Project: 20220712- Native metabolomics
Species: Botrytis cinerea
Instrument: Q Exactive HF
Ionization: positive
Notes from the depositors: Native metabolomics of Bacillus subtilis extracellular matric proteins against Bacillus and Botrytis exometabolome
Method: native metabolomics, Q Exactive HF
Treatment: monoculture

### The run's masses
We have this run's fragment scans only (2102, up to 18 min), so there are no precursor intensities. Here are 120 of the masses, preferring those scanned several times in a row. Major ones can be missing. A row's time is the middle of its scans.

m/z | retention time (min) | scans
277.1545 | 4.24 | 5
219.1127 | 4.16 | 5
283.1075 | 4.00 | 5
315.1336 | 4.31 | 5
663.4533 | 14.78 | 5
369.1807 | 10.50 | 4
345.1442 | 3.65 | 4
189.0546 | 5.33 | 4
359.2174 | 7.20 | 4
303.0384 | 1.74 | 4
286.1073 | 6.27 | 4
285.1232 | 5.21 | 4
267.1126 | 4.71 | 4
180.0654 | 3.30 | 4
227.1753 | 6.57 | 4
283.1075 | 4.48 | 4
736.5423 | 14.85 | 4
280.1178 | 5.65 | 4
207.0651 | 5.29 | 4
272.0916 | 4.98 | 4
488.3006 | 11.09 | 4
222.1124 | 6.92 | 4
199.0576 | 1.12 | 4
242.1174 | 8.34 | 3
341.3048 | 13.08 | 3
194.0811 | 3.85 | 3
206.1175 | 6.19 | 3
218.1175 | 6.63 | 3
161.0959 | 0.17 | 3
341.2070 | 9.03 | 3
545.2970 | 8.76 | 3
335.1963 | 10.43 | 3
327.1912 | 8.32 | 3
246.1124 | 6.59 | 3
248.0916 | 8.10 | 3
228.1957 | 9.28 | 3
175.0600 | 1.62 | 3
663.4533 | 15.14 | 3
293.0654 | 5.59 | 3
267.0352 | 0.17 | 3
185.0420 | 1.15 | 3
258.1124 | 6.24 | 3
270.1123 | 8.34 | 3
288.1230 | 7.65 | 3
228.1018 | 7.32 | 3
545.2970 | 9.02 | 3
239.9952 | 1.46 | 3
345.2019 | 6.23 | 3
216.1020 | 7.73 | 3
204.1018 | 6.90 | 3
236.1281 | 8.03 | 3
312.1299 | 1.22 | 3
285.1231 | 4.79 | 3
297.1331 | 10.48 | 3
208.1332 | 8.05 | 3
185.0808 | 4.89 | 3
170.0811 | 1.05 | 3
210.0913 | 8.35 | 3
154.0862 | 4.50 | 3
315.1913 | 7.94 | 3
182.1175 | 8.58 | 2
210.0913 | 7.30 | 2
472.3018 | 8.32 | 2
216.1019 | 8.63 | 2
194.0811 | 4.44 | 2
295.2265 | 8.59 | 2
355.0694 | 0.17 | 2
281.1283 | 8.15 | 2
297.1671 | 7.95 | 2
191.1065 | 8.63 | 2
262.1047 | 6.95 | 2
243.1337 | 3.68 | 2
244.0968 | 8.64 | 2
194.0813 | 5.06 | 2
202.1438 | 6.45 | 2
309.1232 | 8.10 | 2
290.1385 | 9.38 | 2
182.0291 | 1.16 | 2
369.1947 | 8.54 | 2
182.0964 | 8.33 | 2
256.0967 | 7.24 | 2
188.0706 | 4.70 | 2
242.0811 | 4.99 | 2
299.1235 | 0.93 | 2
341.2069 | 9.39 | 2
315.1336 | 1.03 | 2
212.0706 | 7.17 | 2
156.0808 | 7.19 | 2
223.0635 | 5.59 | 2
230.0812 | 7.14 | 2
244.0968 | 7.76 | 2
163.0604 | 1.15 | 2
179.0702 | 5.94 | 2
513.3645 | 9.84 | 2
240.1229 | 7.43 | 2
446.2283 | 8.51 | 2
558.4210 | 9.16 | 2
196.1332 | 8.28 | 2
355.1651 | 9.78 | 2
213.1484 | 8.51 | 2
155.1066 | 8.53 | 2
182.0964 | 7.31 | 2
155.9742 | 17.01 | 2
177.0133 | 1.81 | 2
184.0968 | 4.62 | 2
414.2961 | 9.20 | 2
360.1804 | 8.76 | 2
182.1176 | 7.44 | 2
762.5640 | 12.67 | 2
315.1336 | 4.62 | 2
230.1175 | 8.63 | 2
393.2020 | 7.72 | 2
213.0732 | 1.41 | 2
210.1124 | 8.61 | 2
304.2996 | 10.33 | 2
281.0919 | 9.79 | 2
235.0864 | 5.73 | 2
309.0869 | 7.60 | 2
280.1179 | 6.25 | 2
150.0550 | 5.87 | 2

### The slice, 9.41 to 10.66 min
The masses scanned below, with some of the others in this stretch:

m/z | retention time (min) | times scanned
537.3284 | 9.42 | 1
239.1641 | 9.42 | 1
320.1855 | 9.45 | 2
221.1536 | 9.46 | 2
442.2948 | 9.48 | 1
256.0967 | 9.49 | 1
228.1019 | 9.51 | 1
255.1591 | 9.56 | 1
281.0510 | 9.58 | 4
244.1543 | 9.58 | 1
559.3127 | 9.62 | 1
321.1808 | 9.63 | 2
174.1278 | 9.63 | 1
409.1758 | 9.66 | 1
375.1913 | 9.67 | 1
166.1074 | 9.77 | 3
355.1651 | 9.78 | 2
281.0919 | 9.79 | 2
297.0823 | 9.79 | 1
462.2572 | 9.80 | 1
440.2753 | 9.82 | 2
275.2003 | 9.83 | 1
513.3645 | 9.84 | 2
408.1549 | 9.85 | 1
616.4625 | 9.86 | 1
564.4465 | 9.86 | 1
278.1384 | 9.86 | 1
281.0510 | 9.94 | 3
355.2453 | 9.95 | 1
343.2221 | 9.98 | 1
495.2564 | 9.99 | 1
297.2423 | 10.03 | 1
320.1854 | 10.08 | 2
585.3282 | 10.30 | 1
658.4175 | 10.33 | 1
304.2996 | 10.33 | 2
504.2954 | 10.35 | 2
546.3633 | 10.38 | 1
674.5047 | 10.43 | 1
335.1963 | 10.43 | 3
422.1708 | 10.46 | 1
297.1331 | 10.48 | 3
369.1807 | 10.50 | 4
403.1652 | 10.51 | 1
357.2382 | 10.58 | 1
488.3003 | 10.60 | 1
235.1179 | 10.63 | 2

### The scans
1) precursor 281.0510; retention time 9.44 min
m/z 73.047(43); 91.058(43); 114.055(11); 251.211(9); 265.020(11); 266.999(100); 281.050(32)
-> Likely siloxane background ion.

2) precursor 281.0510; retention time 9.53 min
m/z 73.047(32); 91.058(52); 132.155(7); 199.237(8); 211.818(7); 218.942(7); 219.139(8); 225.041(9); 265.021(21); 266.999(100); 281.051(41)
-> Likely siloxane background ion.

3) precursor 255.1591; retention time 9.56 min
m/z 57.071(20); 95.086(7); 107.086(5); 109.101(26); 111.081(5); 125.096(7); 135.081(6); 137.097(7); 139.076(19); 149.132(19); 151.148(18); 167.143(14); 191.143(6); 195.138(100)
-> Likely formula C14H22O4 ([M+H]+, ion C14H23O4+).
Annotated peaks: 195.138: C12H19O2+ loss of C2H4O2; 191.143: C13H19O+ loss of CH2O2 + H2O; 167.143: C11H19O+ loss of C3H4O3; 151.148: C11H19+; 149.132: C11H17+; 139.076: C8H11O2+; 137.097: C9H13O+; 135.081: C9H11O+; 125.096: C8H13O+; 111.081: C7H11O+; 109.101: C8H13+; 107.086: C8H11+; 95.086: C7H11+; 57.071: C4H9+

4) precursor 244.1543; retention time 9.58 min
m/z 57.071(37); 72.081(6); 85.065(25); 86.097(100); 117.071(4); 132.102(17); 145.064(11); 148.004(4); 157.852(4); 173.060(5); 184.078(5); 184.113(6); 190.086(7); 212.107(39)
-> Composition C12H22NO4+; not identified further.
Annotated peaks: 145.064: C10H9O+; 132.102: C6H14NO2+; 86.097: C5H12N+; 85.065: C5H9O+; 72.081: C4H10N+; 57.071: C4H9+

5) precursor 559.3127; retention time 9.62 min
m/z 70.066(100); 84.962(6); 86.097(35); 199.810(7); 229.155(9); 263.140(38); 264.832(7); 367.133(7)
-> Tentative composition C29H43N4O7+.
Annotated peaks: 263.140: C14H19N2O3+; 229.155: C11H21N2O3+; 86.097: C5H12N+; 70.066: C4H8N+

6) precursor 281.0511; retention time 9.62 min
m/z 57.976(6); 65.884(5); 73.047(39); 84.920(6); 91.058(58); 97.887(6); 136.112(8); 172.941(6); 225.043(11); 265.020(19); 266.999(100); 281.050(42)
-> Likely siloxane background ion.

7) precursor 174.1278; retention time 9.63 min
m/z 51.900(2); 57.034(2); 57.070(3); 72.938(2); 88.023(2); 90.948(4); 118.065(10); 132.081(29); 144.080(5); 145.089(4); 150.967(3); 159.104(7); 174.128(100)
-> Likely 2,2,4-Trimethyl-1,2-dihydroquinoline, CC1=CC(C)(C)Nc2ccccc21 or a close isomer (C12H15N, [M+H]+).
Chance of each structure for C12H15N [M+H]+: 2,2,4-Trimethyl-1,2-dihydroquinoline, CC1=CC(C)(C)Nc2ccccc21 (40%); not listed (60%)
Annotated peaks: 174.128: precursor; 159.104: C11H13N+•; 145.089: C10H11N+•; 144.080: C10H10N+ loss of C2H6; 132.081: C9H10N+ loss of C3H6; 118.065: C8H8N+ loss of C4H8; 57.070: C4H9+

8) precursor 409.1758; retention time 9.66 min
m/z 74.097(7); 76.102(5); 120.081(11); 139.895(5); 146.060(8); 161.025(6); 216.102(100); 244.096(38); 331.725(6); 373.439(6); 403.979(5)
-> Likely formula C23H24N2O5 ([M+H]+, ion C23H25N2O5+). Class: Carboxylic acids and derivatives.
Annotated peaks: 244.096: C14H14NO3+; 216.102: C13H14NO2+; 146.060: C9H8NO+; 120.081: C8H10N+; 74.097: C4H12N+

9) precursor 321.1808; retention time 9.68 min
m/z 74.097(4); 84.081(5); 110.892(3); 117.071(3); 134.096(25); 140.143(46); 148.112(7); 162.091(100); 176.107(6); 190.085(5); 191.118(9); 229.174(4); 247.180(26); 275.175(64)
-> Likely formula C17H24N2O4 ([M+H]+, ion C17H25N2O4+). Class: Carboxylic acids and derivatives.
Annotated peaks: 275.175: C16H23N2O2+ loss of CH2O2; 247.180: C15H23N2O+ loss of C2H2O3; 191.118: C11H15N2O+; 176.107: C11H14NO+; 162.091: C10H12NO+; 148.112: C10H14N+; 140.143: C9H18N+; 134.096: C9H12N+; 84.081: C5H10N+

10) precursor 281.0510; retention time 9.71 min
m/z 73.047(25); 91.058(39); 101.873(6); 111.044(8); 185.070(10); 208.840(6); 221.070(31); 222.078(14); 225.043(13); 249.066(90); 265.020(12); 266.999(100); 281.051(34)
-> Likely siloxane background ion. This scan alone may not settle the call.

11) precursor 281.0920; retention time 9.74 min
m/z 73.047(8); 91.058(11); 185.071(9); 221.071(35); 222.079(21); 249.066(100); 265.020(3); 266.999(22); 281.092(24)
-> [M+H]+ of C16H12N2O3, probably methyl (E)-4-oxo-4-(9H-pyrido[3,4-b]indol-1-yl)but-2-enoate, COC(=O)C=CC(=O)c1nccc2c1[nH]c1ccccc12.
Chance of each structure for C16H12N2O3 [M+H]+: methyl (E)-4-oxo-4-(9H-pyrido[3,4-b]indol-1-yl)but-2-enoate, COC(=O)C=CC(=O)c1nccc2c1[nH]c1ccccc12 (71%); not listed (29%)
Annotated peaks: 281.092: precursor; 249.066: C15H9N2O2+ loss of CH4O; 222.079: C14H10N2O+•; 221.071: C14H9N2O+ from *C=CC(=O)c1nccc2c1[nH]c1ccccc12; 185.071: C11H9N2O+ loss of C5H4O2

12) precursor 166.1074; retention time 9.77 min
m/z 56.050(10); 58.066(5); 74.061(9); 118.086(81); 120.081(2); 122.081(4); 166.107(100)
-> Tentatively 2-hydroxy-N,N-bis(2-hydroxyethyl)ethanamine oxide, [O-][N+](CCO)(CCO)CCO (C6H15NO4, [M+H]+).
Chance of each structure for C6H15NO4 [M+H]+: 2-hydroxy-N,N-bis(2-hydroxyethyl)ethanamine oxide, [O-][N+](CCO)(CCO)CCO (63%); not listed (37%)
Annotated peaks: 166.107: precursor; 122.081: C4H12NO3+ loss of C2H4O; 118.086: C5H12NO2+ loss of CH4O2; 74.061: C3H8NO+ loss of C3H8O3; 58.066: C3H8N+; 56.050: C3H6N+

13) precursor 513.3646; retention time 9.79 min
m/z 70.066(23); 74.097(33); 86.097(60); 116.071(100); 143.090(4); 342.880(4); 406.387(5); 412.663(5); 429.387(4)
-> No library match. No formula scored well. Small ions: 116.071 C5H10NO2+, 86.097 C5H12N+, 70.066 C4H8N+. Often a marker: 86.097 (leucine or isoleucine immonium), 70.066 (proline immonium); isomers are possible.

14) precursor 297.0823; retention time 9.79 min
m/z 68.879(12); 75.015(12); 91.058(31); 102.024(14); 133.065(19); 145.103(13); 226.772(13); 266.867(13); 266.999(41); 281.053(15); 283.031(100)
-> Likely metal adduct ion.

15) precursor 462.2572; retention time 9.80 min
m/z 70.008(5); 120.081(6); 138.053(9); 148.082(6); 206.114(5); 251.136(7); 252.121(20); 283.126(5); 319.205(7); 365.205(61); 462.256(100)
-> Likely formula C22H37N3O6 ([M+Na]+, ion C22H37N3NaO6+).
Annotated peaks: 462.256: precursor; 365.205: C17H30N2NaO5+ loss of C5H7NO; 319.205: C21H25N3+•; 283.126: C11H20N2NaO5+; 252.121: C11H19NNaO4+; 251.136: C11H20N2NaO3+; 206.114: C7H16N3O4+; 138.053: C5H9NNaO2+; 120.081: C8H10N+

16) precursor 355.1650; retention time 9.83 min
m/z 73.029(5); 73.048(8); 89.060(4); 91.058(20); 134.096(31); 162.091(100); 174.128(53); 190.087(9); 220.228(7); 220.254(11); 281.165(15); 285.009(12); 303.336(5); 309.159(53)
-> Likely formula C20H22N2O4 ([M+H]+, ion C20H23N2O4+).
Annotated peaks: 309.159: C19H21N2O2+ loss of CH2O2; 281.165: C18H21N2O+ loss of C2H2O3; 190.087: C11H12NO2+; 174.128: C12H16N+; 162.091: C10H12NO+; 134.096: C9H12N+; 73.029: C3H5O2+

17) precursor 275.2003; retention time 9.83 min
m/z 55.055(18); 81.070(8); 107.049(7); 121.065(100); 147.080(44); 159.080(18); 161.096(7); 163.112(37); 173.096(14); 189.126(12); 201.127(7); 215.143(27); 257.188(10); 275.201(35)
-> Composition C18H27O2+; not identified further.
Annotated peaks: 275.201: precursor; 215.143: C15H19O+ loss of C3H8O; 201.127: C14H17O+ loss of C4H10O; 173.096: C12H13O+; 163.112: C11H15O+; 161.096: C11H13O+; 159.080: C11H11O+; 147.080: C10H11O+; 121.065: C8H9O+; 107.049: C7H7O+; 81.070: C6H9+; 55.055: C4H7+

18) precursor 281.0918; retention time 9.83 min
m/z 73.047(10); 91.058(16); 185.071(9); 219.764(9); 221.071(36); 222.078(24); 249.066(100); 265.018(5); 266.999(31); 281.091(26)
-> [M+H]+ of C16H12N2O3, probably methyl (E)-4-oxo-4-(9H-pyrido[3,4-b]indol-1-yl)but-2-enoate, COC(=O)C=CC(=O)c1nccc2c1[nH]c1ccccc12.
Chance of each structure for C16H12N2O3 [M+H]+: methyl (E)-4-oxo-4-(9H-pyrido[3,4-b]indol-1-yl)but-2-enoate, COC(=O)C=CC(=O)c1nccc2c1[nH]c1ccccc12 (71%); not listed (29%)
Annotated peaks: 281.091: precursor; 249.066: C15H9N2O2+ loss of CH4O; 222.078: C14H10N2O+•; 221.071: C14H9N2O+ from *C=CC(=O)c1nccc2c1[nH]c1ccccc12; 185.071: C11H9N2O+ loss of C5H4O2

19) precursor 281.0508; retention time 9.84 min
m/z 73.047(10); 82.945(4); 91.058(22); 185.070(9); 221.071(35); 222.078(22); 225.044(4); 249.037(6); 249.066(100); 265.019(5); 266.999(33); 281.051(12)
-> Likely siloxane background ion. This scan alone may not settle the call.

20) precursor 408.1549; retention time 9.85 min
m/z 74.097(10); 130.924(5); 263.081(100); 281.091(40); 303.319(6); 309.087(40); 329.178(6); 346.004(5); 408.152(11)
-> Likely formula C22H21N3O5 ([M+H]+, ion C22H22N3O5+).
Chance of each structure for C22H21N3O5 [M+H]+: CC(C)C(NC(=O)c1cc2c([nH]c3ccccc32)c(-c2ccc(CO)o2)n1)C(=O)O (in silico) (23%); not listed (77%)
Annotated peaks: 408.152: precursor; 309.087: C17H13N2O4+ loss of C5H9NO; 263.081: C16H11N2O2+; 74.097: C4H12N+

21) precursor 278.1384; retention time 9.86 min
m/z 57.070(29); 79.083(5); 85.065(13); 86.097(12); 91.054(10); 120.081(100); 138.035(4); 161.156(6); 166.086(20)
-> Likely formula C15H19NO4 ([M+H]+, ion C15H20NO4+).
Chance of each structure for C15H19NO4 [M+H]+: CC(C)CC(=O)C(=O)NC(Cc1ccccc1)C(=O)O (in silico) (15%); CCC(C)C(=O)C(=O)NC(Cc1ccccc1)C(=O)O (in silico) (3%); not listed (82%)
Annotated peaks: 166.086: C9H12NO2+; 120.081: C8H10N+; 91.054: C7H7+; 86.097: C5H12N+; 85.065: C5H9O+; 57.070: C4H9+

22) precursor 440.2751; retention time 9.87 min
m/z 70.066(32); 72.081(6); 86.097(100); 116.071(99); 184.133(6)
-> Elutes with scan 15, and together they fit one molecule, C22H37N3O6, as [M+Na]+ there and [M+H]+ here. That would make the ion C22H38N3O6+.
Annotated peaks: 184.133: C10H18NO2+; 116.071: C5H10NO2+; 86.097: C5H12N+; 72.081: C4H10N+; 70.066: C4H8N+

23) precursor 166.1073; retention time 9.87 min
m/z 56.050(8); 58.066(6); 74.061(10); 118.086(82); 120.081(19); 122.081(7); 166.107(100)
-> Tentatively 2-hydroxy-N,N-bis(2-hydroxyethyl)ethanamine oxide, [O-][N+](CCO)(CCO)CCO (C6H15NO4, [M+H]+). Class: Organonitrogen compounds.
Chance of each structure for C6H15NO4 [M+H]+: 2-hydroxy-N,N-bis(2-hydroxyethyl)ethanamine oxide, [O-][N+](CCO)(CCO)CCO (63%); not listed (37%)
Annotated peaks: 166.107: precursor; 122.081: C4H12NO3+ loss of C2H4O; 118.086: C5H12NO2+ loss of CH4O2; 74.061: C3H8NO+ loss of C3H8O3; 58.066: C3H8N+; 56.050: C3H6N+

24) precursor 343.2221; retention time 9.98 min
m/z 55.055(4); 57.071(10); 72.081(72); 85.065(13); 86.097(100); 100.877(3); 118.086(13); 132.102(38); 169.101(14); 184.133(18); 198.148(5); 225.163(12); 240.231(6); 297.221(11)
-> Likely formula C17H30N2O5 ([M+H]+, ion C17H31N2O5+).
Annotated peaks: 198.148: C11H20NO2+; 184.133: C10H18NO2+; 169.101: C13H13+; 132.102: C6H14NO2+; 118.086: C5H12NO2+; 86.097: C5H12N+; 85.065: C5H9O+; 72.081: C4H10N+; 57.071: C4H9+; 55.055: C4H7+

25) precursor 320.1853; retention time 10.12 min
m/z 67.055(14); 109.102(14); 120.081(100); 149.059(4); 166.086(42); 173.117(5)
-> Likely formula C18H25NO4 ([M+H]+, ion C18H26NO4+).
Chance of each structure for C18H25NO4 [M+H]+: CC(=O)CCCCCCC(=O)NC(Cc1ccccc1)C(=O)O (in silico) (11%); not listed (89%)
Annotated peaks: 173.117: C9H17O3+; 166.086: C9H12NO2+; 120.081: C8H10N+; 109.102: C8H13+; 67.055: C5H7+

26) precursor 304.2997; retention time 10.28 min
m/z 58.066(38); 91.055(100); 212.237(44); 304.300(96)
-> [M]+ of C21H38N: Benzododecinium, CCCCCCCCCCCC[N+](C)(C)Cc1ccccc1, or an isomer much like it.
Annotated peaks: 304.300: precursor; 212.237: C14H30N+ loss of C7H8; 91.055: C7H7+; 58.066: C3H8N+

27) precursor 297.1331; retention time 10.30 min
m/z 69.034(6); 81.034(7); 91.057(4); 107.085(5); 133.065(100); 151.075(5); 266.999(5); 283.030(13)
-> Likely formula C15H20O6 ([M+H]+, ion C15H21O6+).
Annotated peaks: 151.075: C9H11O2+; 133.065: C9H9O+; 107.085: C8H11+; 81.034: C5H5O+; 69.034: C4H5O+

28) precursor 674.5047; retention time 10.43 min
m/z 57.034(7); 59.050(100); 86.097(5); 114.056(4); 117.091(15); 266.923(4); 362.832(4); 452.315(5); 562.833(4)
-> [M+NH4]+ of C33H68O12: PPG (11), CC(O)COC(C)COC(C)COC(C)COC(C)COC(C)COC(C)COC(C)COC(C)COC(C)COC(C)CO.
Chance of each structure for C33H68O12 [M+NH4]+: PPG (11), CC(O)COC(C)COC(C)COC(C)COC(C)COC(C)COC(C)COC(C)COC(C)COC(C)COC(C)CO (90%); not listed (10%)
Annotated peaks: 117.091: C6H13O2+; 59.050: C3H7O+; 57.034: C3H5O+

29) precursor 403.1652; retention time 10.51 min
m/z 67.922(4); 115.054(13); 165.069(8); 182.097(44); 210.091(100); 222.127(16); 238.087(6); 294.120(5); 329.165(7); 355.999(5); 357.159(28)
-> Likely formula C24H22N2O4 ([M+H]+, ion C24H23N2O4+).
Annotated peaks: 357.159: C23H21N2O2+ loss of CH2O2; 329.165: C22H21N2O+ loss of C2H2O3; 238.087: C15H12NO2+; 210.091: C14H12NO+; 182.097: C13H12N+; 165.069: C13H9+; 115.054: C9H7+

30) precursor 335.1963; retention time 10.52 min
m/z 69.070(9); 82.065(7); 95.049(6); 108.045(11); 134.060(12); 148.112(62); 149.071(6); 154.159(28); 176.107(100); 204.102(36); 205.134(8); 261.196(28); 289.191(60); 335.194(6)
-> Likely formula C18H26N2O4 ([M+H]+, ion C18H27N2O4+).
Annotated peaks: 335.194: precursor; 289.191: C17H25N2O2+ loss of CH2O2; 261.196: C16H25N2O+ loss of C2H2O3; 205.134: C12H17N2O+; 204.102: C12H14NO2+; 176.107: C11H14NO+; 154.159: C10H20N+; 149.071: C8H9N2O+; 148.112: C10H14N+; 134.060: C8H8NO+; 108.045: C6H6NO+; 95.049: C6H7O+; 82.065: C5H8N+; 69.070: C5H9+

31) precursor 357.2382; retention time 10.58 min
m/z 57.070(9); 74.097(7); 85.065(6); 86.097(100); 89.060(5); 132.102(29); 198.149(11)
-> Likely formula C18H32N2O5 ([M+H]+, ion C18H33N2O5+).
Annotated peaks: 198.149: C11H20NO2+; 132.102: C6H14NO2+; 86.097: C5H12N+; 85.065: C5H9O+; 74.097: C4H12N+; 57.070: C4H9+

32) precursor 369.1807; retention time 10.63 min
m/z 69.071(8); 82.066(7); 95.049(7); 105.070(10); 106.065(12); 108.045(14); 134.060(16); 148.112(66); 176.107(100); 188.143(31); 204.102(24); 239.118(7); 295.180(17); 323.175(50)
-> Likely formula C21H24N2O4 ([M+H]+, ion C21H25N2O4+).
Annotated peaks: 323.175: C20H23N2O2+ loss of CH2O2; 295.180: C19H23N2O+ loss of C2H2O3; 239.118: C15H15N2O+; 204.102: C12H14NO2+; 188.143: C13H18N+; 176.107: C11H14NO+; 148.112: C10H14N+; 134.060: C8H8NO+; 108.045: C6H6NO+; 106.065: C7H8N+; 105.070: C8H9+; 95.049: C6H7O+; 82.066: C5H8N+; 69.071: C5H9+

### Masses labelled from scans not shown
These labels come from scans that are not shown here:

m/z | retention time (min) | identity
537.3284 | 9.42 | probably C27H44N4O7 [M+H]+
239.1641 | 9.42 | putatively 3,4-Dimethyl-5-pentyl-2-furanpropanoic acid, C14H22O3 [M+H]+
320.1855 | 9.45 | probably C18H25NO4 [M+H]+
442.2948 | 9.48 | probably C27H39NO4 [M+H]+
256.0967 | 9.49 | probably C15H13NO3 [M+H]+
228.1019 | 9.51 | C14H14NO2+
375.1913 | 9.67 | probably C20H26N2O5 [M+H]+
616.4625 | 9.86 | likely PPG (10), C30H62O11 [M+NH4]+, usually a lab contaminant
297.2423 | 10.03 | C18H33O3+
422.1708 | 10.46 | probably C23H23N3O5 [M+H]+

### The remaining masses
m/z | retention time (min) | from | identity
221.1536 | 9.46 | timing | probably [M+H-H2O]+ of the molecule that gives 239.1641 (putatively 3,4-Dimethyl-5-pentyl-2-furanpropanoic acid)
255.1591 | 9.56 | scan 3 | probably C14H22O4 [M+H]+
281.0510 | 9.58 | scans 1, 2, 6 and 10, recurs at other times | probably a siloxane background ion (perhaps background, or a peak's tail)
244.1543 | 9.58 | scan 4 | C12H22NO4+
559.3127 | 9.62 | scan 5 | tentatively C29H43N4O7+
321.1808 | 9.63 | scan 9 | probably C17H24N2O4 [M+H]+
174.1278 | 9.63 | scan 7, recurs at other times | likely 2,2,4-Trimethyl-1,2-dihydroquinoline or an isomer, C12H15N [M+H]+, usually a lab contaminant (perhaps background, or a peak's tail)
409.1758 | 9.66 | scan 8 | probably C23H24N2O5 [M+H]+
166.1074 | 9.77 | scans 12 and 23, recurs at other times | tentatively 2-hydroxy-N,N-bis(2-hydroxyethyl)ethanamine oxide, C6H15NO4 [M+H]+, usually a lab contaminant (perhaps background, or a peak's tail)
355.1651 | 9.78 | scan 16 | probably C20H22N2O4 [M+H]+
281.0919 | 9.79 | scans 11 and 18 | likely methyl (E)-4-oxo-4-(9H-pyrido[3,4-b]indol-1-yl)but-2-enoate, C16H12N2O3 [M+H]+
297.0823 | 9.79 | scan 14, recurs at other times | probably a metal adduct ion (perhaps background, or a peak's tail)
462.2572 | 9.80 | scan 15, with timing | probably [M+Na]+ of the molecule that gives 440.2753 (C22H37N3O6)
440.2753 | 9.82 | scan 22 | probably C22H37N3O6 [M+H]+
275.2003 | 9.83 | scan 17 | C18H27O2+
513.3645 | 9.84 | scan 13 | unassigned
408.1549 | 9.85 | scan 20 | probably C22H21N3O5 [M+H]+
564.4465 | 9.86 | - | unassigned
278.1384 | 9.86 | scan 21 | probably C15H19NO4 [M+H]+
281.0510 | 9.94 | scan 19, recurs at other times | probably a siloxane background ion (perhaps background, or a peak's tail)
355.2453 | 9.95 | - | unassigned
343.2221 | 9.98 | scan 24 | probably C17H30N2O5 [M+H]+
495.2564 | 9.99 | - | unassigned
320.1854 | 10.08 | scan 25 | probably C18H25NO4 [M+H]+
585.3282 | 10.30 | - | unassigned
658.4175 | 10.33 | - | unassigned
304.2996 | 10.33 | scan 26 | Benzododecinium or an isomer, C21H38N [M]+, usually a lab contaminant
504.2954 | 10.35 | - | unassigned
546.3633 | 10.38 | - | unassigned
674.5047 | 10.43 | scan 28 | PPG (11), C33H68O12 [M+NH4]+, usually a lab contaminant
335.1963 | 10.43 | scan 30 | probably C18H26N2O4 [M+H]+
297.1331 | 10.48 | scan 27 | probably C15H20O6 [M+H]+
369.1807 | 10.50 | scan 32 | probably C21H24N2O4 [M+H]+
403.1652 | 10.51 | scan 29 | probably C24H22N2O4 [M+H]+
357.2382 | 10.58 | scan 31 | probably C18H32N2O5 [M+H]+
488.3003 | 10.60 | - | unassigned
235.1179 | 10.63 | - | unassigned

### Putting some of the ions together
- At 9.42 min, 2 masses probably come from one molecule, putatively 3,4-Dimethyl-5-pentyl-2-furanpropanoic acid (C14H22O3): 239.1641 [M+H]+ and 221.1536 [M+H-H2O]+.
- At 9.82 min, 2 masses probably come from one molecule, C22H37N3O6: 440.2753 [M+H]+ and 462.2572 [M+Na]+.